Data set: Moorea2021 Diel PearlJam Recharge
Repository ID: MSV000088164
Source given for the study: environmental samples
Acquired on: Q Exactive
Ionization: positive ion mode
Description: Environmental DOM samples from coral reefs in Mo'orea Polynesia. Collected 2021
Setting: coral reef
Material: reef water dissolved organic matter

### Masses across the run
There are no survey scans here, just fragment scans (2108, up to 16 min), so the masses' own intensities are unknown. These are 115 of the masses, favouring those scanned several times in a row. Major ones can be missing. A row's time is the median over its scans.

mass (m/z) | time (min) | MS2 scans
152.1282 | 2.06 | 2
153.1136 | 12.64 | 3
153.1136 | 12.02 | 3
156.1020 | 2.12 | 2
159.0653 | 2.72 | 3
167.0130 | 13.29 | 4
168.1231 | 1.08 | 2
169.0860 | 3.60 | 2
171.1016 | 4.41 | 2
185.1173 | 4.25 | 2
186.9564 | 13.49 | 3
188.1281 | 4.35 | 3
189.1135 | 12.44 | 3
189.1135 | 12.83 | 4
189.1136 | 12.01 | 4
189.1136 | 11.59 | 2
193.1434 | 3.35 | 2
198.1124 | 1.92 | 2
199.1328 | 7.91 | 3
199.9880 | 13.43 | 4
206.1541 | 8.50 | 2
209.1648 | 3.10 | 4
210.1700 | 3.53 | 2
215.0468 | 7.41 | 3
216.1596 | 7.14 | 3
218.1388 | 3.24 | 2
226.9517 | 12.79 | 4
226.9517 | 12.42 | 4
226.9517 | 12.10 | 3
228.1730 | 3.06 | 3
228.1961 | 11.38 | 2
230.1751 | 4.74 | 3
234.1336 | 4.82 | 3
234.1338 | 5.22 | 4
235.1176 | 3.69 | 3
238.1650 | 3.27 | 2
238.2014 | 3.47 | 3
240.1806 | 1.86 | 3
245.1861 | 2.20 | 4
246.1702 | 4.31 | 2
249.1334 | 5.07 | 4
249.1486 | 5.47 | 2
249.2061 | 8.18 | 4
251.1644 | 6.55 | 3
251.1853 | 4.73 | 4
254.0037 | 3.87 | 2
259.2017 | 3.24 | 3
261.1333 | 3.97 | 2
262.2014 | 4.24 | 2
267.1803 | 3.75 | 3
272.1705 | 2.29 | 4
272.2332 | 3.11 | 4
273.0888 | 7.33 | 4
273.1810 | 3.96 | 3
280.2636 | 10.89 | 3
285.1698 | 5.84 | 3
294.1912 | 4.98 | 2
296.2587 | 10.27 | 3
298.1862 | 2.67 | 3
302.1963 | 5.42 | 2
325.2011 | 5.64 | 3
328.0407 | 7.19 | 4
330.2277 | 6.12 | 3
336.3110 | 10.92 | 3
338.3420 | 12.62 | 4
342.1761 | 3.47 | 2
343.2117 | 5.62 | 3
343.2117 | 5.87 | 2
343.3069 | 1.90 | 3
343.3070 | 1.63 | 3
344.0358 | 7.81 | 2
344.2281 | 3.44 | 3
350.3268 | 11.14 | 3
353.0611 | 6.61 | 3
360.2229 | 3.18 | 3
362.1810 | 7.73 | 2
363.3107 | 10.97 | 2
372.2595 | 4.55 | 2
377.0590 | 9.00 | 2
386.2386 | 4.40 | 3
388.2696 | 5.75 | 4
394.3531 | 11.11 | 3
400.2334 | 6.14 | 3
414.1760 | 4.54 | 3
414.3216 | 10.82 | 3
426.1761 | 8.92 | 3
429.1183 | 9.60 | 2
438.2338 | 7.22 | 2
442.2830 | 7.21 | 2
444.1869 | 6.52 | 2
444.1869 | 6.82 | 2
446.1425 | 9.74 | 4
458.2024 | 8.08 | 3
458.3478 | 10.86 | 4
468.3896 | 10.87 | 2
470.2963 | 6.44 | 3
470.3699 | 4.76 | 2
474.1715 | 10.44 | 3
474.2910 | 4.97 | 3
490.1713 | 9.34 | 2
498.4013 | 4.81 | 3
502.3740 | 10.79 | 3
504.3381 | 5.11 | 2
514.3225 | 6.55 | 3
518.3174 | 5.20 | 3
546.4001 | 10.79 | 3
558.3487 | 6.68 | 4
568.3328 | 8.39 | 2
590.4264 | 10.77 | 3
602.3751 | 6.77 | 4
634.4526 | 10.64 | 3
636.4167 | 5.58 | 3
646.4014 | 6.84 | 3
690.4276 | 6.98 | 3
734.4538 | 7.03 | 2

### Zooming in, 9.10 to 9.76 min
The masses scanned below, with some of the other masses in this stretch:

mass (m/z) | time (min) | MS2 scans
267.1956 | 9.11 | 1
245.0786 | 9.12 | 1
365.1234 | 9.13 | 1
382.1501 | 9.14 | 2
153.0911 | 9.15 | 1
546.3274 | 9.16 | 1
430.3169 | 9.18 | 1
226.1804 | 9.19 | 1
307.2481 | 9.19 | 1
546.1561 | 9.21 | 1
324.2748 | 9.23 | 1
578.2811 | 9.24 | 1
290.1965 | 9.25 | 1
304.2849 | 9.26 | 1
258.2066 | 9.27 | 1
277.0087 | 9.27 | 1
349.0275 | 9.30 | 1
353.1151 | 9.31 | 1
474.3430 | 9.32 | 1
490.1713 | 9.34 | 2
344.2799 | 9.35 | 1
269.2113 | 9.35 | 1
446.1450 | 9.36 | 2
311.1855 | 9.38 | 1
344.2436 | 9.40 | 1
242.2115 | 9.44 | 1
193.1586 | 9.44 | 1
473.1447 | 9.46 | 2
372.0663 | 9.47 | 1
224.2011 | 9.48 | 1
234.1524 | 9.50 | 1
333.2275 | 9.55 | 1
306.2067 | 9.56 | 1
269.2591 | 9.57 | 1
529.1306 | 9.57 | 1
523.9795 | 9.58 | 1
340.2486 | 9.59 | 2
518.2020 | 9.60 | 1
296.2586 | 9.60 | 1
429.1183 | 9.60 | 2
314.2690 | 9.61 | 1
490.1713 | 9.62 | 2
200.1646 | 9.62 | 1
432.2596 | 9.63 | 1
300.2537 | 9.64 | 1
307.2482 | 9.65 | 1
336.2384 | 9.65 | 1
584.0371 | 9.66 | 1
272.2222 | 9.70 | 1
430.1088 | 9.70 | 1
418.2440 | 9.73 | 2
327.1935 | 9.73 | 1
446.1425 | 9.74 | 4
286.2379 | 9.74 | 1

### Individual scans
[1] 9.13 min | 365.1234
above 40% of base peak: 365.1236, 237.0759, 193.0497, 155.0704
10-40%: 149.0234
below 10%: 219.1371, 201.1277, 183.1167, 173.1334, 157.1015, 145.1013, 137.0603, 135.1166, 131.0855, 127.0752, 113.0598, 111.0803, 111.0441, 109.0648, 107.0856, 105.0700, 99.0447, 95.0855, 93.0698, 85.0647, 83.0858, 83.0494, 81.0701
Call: Ion formula C18H21O8+; adduct and structure open. Confidence 0.99.
Peak assignments: 83.0494 C5H7O+ | 111.0441 C6H7O2+ | 127.0752 C7H11O2+ | 149.0234 C8H5O3+ | 155.0704 C8H11O3+ | 193.0497 C10H9O4+ | 237.0759 C12H13O5+ | 365.1236 precursor

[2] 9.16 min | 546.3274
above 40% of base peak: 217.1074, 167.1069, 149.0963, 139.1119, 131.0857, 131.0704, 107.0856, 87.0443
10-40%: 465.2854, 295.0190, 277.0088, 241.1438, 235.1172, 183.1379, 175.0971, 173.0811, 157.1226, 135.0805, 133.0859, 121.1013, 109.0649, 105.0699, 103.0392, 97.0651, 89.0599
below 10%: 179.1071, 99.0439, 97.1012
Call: C27H48NO10+; most likely C27H44O10 as [M+NH4]+. No structure assigned. Confidence 0.85.
Peak assignments: 87.0443 C4H7O2+ | 89.0599 C4H9O2+ | 97.0651 C6H9O+ | 97.1012 C7H13+ | 99.0439 C5H7O2+ | 103.0392 C4H7O3+ | 105.0699 C8H9+ | 107.0856 C8H11+ | 109.0649 C7H9O+ | 121.1013 C9H13+ | 131.0704 C6H11O3+ | 131.0857 C10H11+ | 133.0859 C6H13O3+ | 135.0805 C9H11O+ | 139.1119 C9H15O+ | 149.0963 C10H13O+ | 157.1226 C9H17O2+ | 167.1069 C10H15O2+ | 173.0811 C8H13O4+ | 175.0971 C8H15O4+ | 179.1071 C11H15O2+ | 183.1379 C11H19O2+ | 217.1074 C10H17O5+ | 235.1172 C10H19O6+ | 241.1438 C13H21O4+ | 465.2854 C26H41O7+

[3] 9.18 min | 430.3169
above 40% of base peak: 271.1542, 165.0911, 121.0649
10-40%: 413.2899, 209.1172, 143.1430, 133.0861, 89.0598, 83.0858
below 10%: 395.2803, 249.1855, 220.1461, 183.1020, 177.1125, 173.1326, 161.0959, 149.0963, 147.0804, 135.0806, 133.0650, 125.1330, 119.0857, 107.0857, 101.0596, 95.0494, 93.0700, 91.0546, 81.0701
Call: Ion formula C23H44NO6+; adduct and structure open. Confidence 1.00.
Peak assignments: 83.0858 C6H11+ | 93.0700 C7H9+ | 121.0649 C8H9O+ | 125.1330 C9H17+ | 133.0650 C9H9O+ | 143.1430 C9H19O+ | 147.0804 C10H11O+ | 165.0911 C10H13O2+ | 209.1172 C12H17O3+ | 271.1542 C14H23O5+ | 395.2803 C23H39O5+ (loss of H2O + NH3) | 413.2899 C23H41O6+ (loss of NH3)

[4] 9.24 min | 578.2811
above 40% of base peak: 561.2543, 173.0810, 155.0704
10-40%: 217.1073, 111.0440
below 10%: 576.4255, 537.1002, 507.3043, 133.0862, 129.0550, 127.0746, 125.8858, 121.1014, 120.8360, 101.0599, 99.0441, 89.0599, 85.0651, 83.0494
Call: C26H44NO13+; most likely C26H40O13 as [M+NH4]+. No structure assigned. Confidence 0.95. Likely class: Carboxylic acids and derivatives.
Peak assignments: 83.0494 C5H7O+ | 89.0599 C4H9O2+ | 99.0441 C5H7O2+ | 101.0599 C5H9O2+ | 111.0440 C6H7O2+ | 121.1014 C9H13+ | 133.0862 C6H13O3+ | 155.0704 C8H11O3+ | 173.0810 C8H13O4+ | 217.1073 C10H17O5+ | 561.2543 C26H41O13+ (loss of NH3)

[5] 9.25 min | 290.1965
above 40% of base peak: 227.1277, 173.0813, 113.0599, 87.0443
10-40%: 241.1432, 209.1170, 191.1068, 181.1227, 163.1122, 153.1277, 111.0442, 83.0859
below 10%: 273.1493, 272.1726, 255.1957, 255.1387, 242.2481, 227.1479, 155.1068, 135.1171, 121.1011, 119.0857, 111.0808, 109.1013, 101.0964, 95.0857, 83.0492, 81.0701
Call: C14H28NO5+; most likely C14H24O5 as [M+NH4]+. No structure assigned. Confidence 0.83.
Peak assignments: 81.0701 C6H9+ | 83.0859 C6H11+ | 87.0443 C4H7O2+ | 95.0857 C7H11+ | 109.1013 C8H13+ | 111.0442 C6H7O2+ | 113.0599 C6H9O2+ | 135.1171 C10H15+ | 153.1277 C10H17O+ | 155.1068 C9H15O2+ | 163.1122 C11H15O+ | 173.0813 C8H13O4+ | 181.1227 C11H17O2+ | 191.1068 C12H15O2+ | 209.1170 C12H17O3+ | 227.1277 C12H19O4+ | 241.1432 C13H21O4+

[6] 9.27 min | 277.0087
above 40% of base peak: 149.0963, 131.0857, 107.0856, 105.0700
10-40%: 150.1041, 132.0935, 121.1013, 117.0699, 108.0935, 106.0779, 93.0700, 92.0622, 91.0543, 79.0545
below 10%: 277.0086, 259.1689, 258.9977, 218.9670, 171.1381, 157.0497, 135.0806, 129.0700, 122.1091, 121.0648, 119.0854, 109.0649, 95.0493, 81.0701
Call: Unassigned.

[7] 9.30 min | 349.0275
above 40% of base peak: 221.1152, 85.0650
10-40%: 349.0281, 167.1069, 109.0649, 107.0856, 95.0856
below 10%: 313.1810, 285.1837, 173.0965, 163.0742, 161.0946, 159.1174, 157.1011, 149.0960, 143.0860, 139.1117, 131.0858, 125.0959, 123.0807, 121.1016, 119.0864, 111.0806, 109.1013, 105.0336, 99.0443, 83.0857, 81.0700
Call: Fragments with one fitting formula: 139.1117 C9H15O+, 131.0858 C10H11+, 125.0959 C8H13O+, 123.0807 C8H11O+, 121.1016 C9H13+, 111.0806 C7H11O+, 109.1013 C8H13+, 109.0649 C7H9O+, 107.0856 C8H11+, 99.0443 C5H7O2+, 95.0856 C7H11+, 85.0650 C5H9O+, 83.0857 C6H11+, 81.0700 C6H9+.

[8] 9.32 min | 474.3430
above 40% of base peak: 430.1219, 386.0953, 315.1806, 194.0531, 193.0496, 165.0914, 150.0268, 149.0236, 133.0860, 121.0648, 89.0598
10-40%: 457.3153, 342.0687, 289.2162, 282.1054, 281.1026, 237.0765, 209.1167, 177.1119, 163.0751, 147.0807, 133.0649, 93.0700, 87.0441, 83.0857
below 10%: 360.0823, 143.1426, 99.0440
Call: C25H48NO7+; most likely C25H44O7 as [M+NH4]+. No structure assigned. This scan alone may not settle the call. Confidence 0.76.
Peak assignments: 83.0857 C6H11+ | 87.0441 C4H7O2+ | 93.0700 C7H9+ | 99.0440 C5H7O2+ | 121.0648 C8H9O+ | 133.0649 C9H9O+ | 143.1426 C9H19O+ | 147.0807 C10H11O+ | 149.0236 C8H5O3+ | 163.0751 C10H11O2+ | 165.0914 C10H13O2+ | 193.0496 C10H9O4+ | 209.1167 C12H17O3+ | 237.0765 C12H13O5+ | 315.1806 C16H27O6+ | 457.3153 C25H45O7+ (loss of NH3)

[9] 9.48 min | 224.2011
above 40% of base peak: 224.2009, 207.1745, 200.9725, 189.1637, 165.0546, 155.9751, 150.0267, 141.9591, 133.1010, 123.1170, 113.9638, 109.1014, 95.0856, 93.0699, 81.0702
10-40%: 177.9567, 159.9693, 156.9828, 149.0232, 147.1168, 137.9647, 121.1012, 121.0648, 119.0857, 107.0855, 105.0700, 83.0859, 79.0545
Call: Ion formula C14H26NO+; adduct and structure open. Another ion of the same compound would help confirm this. Confidence 0.98.
Peak assignments: 79.0545 C6H7+ | 81.0702 C6H9+ | 83.0859 C6H11+ | 93.0699 C7H9+ | 95.0856 C7H11+ | 105.0700 C8H9+ | 107.0855 C8H11+ | 109.1014 C8H13+ | 119.0857 C9H11+ | 121.0648 C8H9O+ | 121.1012 C9H13+ | 123.1170 C9H15+ | 147.1168 C11H15+ | 189.1637 C14H21+ (loss of H2O + NH3) | 207.1745 C14H23O+ (loss of NH3) | 224.2009 precursor

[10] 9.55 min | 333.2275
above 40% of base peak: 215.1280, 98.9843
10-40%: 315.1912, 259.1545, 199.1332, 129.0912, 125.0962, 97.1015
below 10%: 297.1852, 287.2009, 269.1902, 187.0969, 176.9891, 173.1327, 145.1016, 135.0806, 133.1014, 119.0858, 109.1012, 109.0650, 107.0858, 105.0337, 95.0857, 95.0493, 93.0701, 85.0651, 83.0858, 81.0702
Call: C17H33O6+; most likely C17H32O6 as [M+H]+. No structure assigned. Confidence 0.75.
Peak assignments: 81.0702 C6H9+ | 83.0858 C6H11+ | 85.0651 C5H9O+ | 93.0701 C7H9+ | 95.0493 C6H7O+ | 95.0857 C7H11+ | 97.1015 C7H13+ | 105.0337 C7H5O+ | 107.0858 C8H11+ | 109.0650 C7H9O+ | 109.1012 C8H13+ | 119.0858 C9H11+ | 125.0962 C8H13O+ | 129.0912 C7H13O2+ | 133.1014 C10H13+ | 135.0806 C9H11O+ | 145.1016 C11H13+ | 173.1327 C13H17+ | 187.0969 C9H15O4+ | 199.1332 C11H19O3+ | 215.1280 C11H19O4+ | 259.1545 C13H23O5+ (loss of C4H10O)

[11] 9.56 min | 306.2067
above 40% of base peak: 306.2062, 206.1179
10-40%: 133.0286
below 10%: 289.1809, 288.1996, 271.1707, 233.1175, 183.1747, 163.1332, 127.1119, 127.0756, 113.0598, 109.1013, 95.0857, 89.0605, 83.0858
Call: Ion formula C18H28NO3+; adduct and structure open. Confidence 1.00.
Peak assignments: 109.1013 C8H13+ | 127.1119 C8H15O+ | 133.0286 C8H5O2+ | 206.1179 C12H16NO2+ | 233.1175 C14H17O3+ (loss of C4H11N) | 306.2062 precursor

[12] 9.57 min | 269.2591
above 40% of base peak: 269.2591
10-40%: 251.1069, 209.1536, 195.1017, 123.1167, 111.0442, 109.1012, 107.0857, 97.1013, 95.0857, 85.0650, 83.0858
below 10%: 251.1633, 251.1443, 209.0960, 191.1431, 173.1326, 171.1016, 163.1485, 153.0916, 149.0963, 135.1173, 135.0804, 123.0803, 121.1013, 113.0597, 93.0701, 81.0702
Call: Fragments with one fitting formula: 123.1167 C9H15+, 109.1012 C8H13+, 97.1013 C7H13+, 95.0857 C7H11+, 85.0650 C5H9O+, 83.0858 C6H11+, 81.0702 C6H9+.

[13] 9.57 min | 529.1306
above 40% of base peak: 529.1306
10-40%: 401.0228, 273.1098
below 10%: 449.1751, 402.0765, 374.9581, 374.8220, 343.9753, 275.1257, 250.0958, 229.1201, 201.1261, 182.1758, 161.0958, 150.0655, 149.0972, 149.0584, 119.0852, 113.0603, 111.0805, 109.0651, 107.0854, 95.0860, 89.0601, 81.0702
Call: Precursor loses SO3 to 449.1751. Fragments with one fitting formula: 119.0852 C9H11+, 113.0603 C6H9O2+, 111.0805 C7H11O+, 109.0651 C7H9O+, 107.0854 C8H11+, 95.0860 C7H11+, 89.0601 C4H9O2+, 81.0702 C6H9+.

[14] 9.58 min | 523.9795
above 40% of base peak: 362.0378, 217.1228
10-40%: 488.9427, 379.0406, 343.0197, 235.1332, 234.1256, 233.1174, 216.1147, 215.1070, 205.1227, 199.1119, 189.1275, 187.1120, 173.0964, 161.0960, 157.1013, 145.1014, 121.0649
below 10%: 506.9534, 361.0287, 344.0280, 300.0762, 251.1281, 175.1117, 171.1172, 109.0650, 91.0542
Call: Tentative formulas, best first: C16H19BrN3O8S2+ 0.38. Precursor loses H2O + NH3 to 488.9427. Fragments with one fitting formula: 171.1172 C13H15+, 157.1013 C12H13+, 145.1014 C11H13+, 121.0649 C8H9O+, 109.0650 C7H9O+, 91.0542 C7H7+.

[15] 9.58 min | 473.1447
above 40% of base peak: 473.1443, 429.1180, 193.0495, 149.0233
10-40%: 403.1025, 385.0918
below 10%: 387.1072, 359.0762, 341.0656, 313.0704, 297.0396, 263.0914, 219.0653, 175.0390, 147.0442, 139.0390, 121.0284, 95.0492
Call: Ion formula C24H25O10+; adduct and structure open. Confidence 0.90.
Peak assignments: 149.0233 C8H5O3+ | 175.0390 C10H7O3+ | 193.0495 C10H9O4+ | 219.0653 C12H11O4+ | 341.0656 C18H13O7+ | 385.0918 C20H17O8+ (loss of C4H8O2) | 403.1025 C20H19O9+ (loss of C4H6O) | 429.1180 C22H21O9+ (loss of C2H4O) | 473.1443 precursor

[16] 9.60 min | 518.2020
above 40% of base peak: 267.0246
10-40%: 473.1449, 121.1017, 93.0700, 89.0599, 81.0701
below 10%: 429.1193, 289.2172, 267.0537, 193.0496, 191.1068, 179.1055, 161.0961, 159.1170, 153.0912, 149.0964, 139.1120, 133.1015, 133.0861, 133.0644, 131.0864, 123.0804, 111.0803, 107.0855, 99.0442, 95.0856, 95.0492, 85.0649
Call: Precursor loses C2H7N to 473.1449. Fragments with one fitting formula: 159.1170 C12H15+, 149.0964 C10H13O+, 139.1120 C9H15O+, 133.1015 C10H13+, 133.0861 C6H13O3+, 123.0804 C8H11O+, 121.1017 C9H13+, 107.0855 C8H11+, 99.0442 C5H7O2+, 95.0856 C7H11+, 95.0492 C6H7O+, 93.0700 C7H9+, 89.0599 C4H9O2+, 85.0649 C5H9O+, 81.0701 C6H9+.

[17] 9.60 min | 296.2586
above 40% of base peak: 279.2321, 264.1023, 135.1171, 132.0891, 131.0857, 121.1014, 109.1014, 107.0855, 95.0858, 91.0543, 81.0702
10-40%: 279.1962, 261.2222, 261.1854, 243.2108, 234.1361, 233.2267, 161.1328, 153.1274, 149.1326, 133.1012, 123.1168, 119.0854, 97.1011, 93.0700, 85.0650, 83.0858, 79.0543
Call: Probably FA 18:3, C18H30O2, as [M+NH4]+. Confidence 0.80.
Peak assignments: 79.0543 C6H7+ | 81.0702 C6H9+ | 83.0858 C6H11+ | 85.0650 C5H9O+ | 91.0543 C7H7+ | 93.0700 C7H9+ | 95.0858 C7H11+ | 97.1011 C7H13+ | 107.0855 C8H11+ | 109.1014 C8H13+ | 119.0854 C9H11+ | 121.1014 C9H13+ | 123.1168 C9H15+ | 131.0857 C10H11+ | 133.1012 C10H13+ | 135.1171 C10H15+ | 149.1326 C11H17+ | 153.1274 C10H17O+ | 161.1328 C12H17+ | 233.2267 C17H29+ (loss of CH5NO2) | 243.2108 C18H27+ (loss of 2 H2O + NH3) | 261.2222 C18H29O+ (loss of H2O + NH3) | 279.2321 C18H31O2+ (loss of NH3)

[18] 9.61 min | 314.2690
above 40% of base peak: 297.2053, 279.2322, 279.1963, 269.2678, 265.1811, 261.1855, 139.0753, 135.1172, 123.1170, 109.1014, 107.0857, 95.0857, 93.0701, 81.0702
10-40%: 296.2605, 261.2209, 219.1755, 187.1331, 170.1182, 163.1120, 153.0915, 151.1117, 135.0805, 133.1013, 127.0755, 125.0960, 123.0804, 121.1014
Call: Best ion formula, uncertain: C18H36NO3+. Confidence 0.87.
Peak assignments: 81.0702 C6H9+ | 93.0701 C7H9+ | 95.0857 C7H11+ | 107.0857 C8H11+ | 109.1014 C8H13+ | 121.1014 C9H13+ | 123.0804 C8H11O+ | 123.1170 C9H15+ | 125.0960 C8H13O+ | 127.0755 C7H11O2+ | 133.1013 C10H13+ | 135.0805 C9H11O+ | 135.1172 C10H15+ | 139.0753 C8H11O2+ | 151.1117 C10H15O+ | 153.0915 C9H13O2+ | 163.1120 C11H15O+ | 170.1182 C9H16NO2+ | 187.1331 C10H19O3+ | 219.1755 C15H23O+ | 261.2209 C18H29O+ (loss of 2 H2O + NH3) | 279.2322 C18H31O2+ (loss of H2O + NH3)

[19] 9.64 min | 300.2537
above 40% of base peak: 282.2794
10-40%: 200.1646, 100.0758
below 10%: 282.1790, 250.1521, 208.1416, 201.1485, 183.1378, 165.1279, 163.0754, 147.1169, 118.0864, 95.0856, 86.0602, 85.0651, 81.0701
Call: Best ion formula, uncertain: C17H34NO3+. Some main peaks are unassigned, so the spectrum may be mixed.

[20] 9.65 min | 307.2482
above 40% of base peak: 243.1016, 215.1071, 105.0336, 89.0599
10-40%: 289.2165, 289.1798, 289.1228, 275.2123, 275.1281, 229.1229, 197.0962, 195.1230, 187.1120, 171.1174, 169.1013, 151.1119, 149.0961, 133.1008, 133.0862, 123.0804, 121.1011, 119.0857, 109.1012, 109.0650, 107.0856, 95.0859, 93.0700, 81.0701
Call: C16H35O5+; most likely C16H34O5 as [M+H]+. No structure assigned.

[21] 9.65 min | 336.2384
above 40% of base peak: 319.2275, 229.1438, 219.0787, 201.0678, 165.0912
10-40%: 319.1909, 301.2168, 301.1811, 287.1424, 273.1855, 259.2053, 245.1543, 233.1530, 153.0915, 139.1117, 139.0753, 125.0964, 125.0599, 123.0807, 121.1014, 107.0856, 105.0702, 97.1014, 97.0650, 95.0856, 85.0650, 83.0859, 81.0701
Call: Ion formula C16H34NO6+; adduct and structure open. This scan alone may not settle the call. Some main peaks are unassigned, so the spectrum may be mixed.

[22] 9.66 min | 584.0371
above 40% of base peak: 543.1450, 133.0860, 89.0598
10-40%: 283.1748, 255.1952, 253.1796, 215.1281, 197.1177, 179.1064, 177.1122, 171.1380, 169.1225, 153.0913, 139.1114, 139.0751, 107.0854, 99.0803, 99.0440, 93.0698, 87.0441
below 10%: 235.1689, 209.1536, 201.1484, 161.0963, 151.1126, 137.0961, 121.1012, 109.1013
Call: Fragments with one fitting formula: 171.1380 C10H19O2+, 169.1225 C10H17O2+, 153.0913 C9H13O2+, 137.0961 C9H13O+, 133.0860 C6H13O3+, 121.1012 C9H13+, 109.1013 C8H13+, 107.0854 C8H11+, 99.0803 C6H11O+, 99.0440 C5H7O2+, 93.0698 C7H9+, 89.0598 C4H9O2+, 87.0441 C4H7O2+. Possible markers: 133.0860 (polyethylene glycol unit), 89.0598 (polyethylene glycol unit).

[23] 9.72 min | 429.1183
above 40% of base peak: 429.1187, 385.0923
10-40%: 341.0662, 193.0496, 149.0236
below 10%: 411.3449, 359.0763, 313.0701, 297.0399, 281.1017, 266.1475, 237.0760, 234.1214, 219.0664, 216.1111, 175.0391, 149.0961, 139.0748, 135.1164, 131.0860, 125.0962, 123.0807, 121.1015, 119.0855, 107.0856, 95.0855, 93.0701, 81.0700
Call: Best ion formula, uncertain: C22H21O9+. Confidence 0.89. Likely class: Carboxylic acids and derivatives.
Peak assignments: 81.0700 C6H9+ | 93.0701 C7H9+ | 95.0855 C7H11+ | 107.0856 C8H11+ | 119.0855 C9H11+ | 123.0807 C8H11O+ | 125.0962 C8H13O+ | 131.0860 C10H11+ | 139.0748 C8H11O2+ | 149.0236 C8H5O3+ | 149.0961 C10H13O+ | 175.0391 C10H7O3+ | 193.0496 C10H9O4+ | 219.0664 C12H11O4+ | 237.0760 C12H13O5+ | 281.1017 C14H17O6+ | 297.0399 C16H9O6+ | 341.0662 C18H13O7+ (loss of C4H8O2) | 359.0763 C18H15O8+ (loss of C4H6O) | 385.0923 C20H17O8+ (loss of C2H4O) | 429.1187 precursor

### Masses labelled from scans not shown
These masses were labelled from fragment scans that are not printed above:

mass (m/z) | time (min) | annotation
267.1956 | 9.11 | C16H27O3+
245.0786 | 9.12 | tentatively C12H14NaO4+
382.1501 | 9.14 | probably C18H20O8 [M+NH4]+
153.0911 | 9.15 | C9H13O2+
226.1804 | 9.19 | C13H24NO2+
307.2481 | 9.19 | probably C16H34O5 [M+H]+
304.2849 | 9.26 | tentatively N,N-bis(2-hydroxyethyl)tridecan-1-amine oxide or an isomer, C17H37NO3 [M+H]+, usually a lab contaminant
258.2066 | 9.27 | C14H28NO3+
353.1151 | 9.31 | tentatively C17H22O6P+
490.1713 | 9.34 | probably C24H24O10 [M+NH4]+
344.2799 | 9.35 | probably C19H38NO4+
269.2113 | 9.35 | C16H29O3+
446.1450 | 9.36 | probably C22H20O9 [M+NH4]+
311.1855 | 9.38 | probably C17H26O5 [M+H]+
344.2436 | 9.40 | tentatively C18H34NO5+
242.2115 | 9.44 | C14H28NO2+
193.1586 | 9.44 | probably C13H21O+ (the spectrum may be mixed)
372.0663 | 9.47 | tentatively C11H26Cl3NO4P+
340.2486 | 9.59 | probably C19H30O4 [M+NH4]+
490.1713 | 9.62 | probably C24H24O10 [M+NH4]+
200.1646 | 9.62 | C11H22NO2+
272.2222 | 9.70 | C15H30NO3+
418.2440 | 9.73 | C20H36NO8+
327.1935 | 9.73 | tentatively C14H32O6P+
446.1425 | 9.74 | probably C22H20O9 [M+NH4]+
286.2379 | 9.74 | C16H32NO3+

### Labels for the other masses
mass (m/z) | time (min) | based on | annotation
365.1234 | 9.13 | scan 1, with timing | probably [M+H]+ of the molecule that gives 382.1501 (C18H20O8)
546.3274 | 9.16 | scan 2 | probably C27H44O10 [M+NH4]+
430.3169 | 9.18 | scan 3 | C23H44NO6+
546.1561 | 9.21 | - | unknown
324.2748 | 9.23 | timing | probably [M+NH4]+ of the molecule that gives 307.2481 (C16H34O5)
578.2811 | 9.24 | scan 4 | probably C26H40O13 [M+NH4]+
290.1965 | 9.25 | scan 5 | probably C14H24O5 [M+NH4]+
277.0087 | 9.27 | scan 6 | unknown
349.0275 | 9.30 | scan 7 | unknown
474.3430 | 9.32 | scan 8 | probably C25H44O7 [M+NH4]+
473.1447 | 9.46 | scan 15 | C24H25O10+
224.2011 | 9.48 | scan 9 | probably C14H26NO+
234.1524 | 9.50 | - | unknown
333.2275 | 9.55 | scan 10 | probably C17H32O6 [M+H]+
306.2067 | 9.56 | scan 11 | C18H28NO3+
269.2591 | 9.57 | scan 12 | unknown
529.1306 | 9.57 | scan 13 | unknown
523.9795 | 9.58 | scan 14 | unknown
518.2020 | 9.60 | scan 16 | unknown
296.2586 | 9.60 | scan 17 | likely FA 18:3, C18H30O2 [M+NH4]+
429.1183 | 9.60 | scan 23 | tentatively C22H21O9+
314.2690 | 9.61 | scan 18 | tentatively C18H36NO3+
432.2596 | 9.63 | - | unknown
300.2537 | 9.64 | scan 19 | tentatively C17H34NO3+ (the spectrum may be mixed)
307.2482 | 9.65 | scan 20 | probably C16H34O5 [M+H]+
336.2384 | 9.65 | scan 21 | probably C16H34NO6+ (the spectrum may be mixed)
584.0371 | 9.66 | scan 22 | unknown
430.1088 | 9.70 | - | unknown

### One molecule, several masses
- At 9.14 min, 2 masses probably come from one molecule, C18H20O8: 382.1501 [M+NH4]+ and 365.1234 [M+H]+.
- At 9.19 min, 2 masses probably come from one molecule, C16H34O5: 307.2481 [M+H]+ and 324.2748 [M+NH4]+.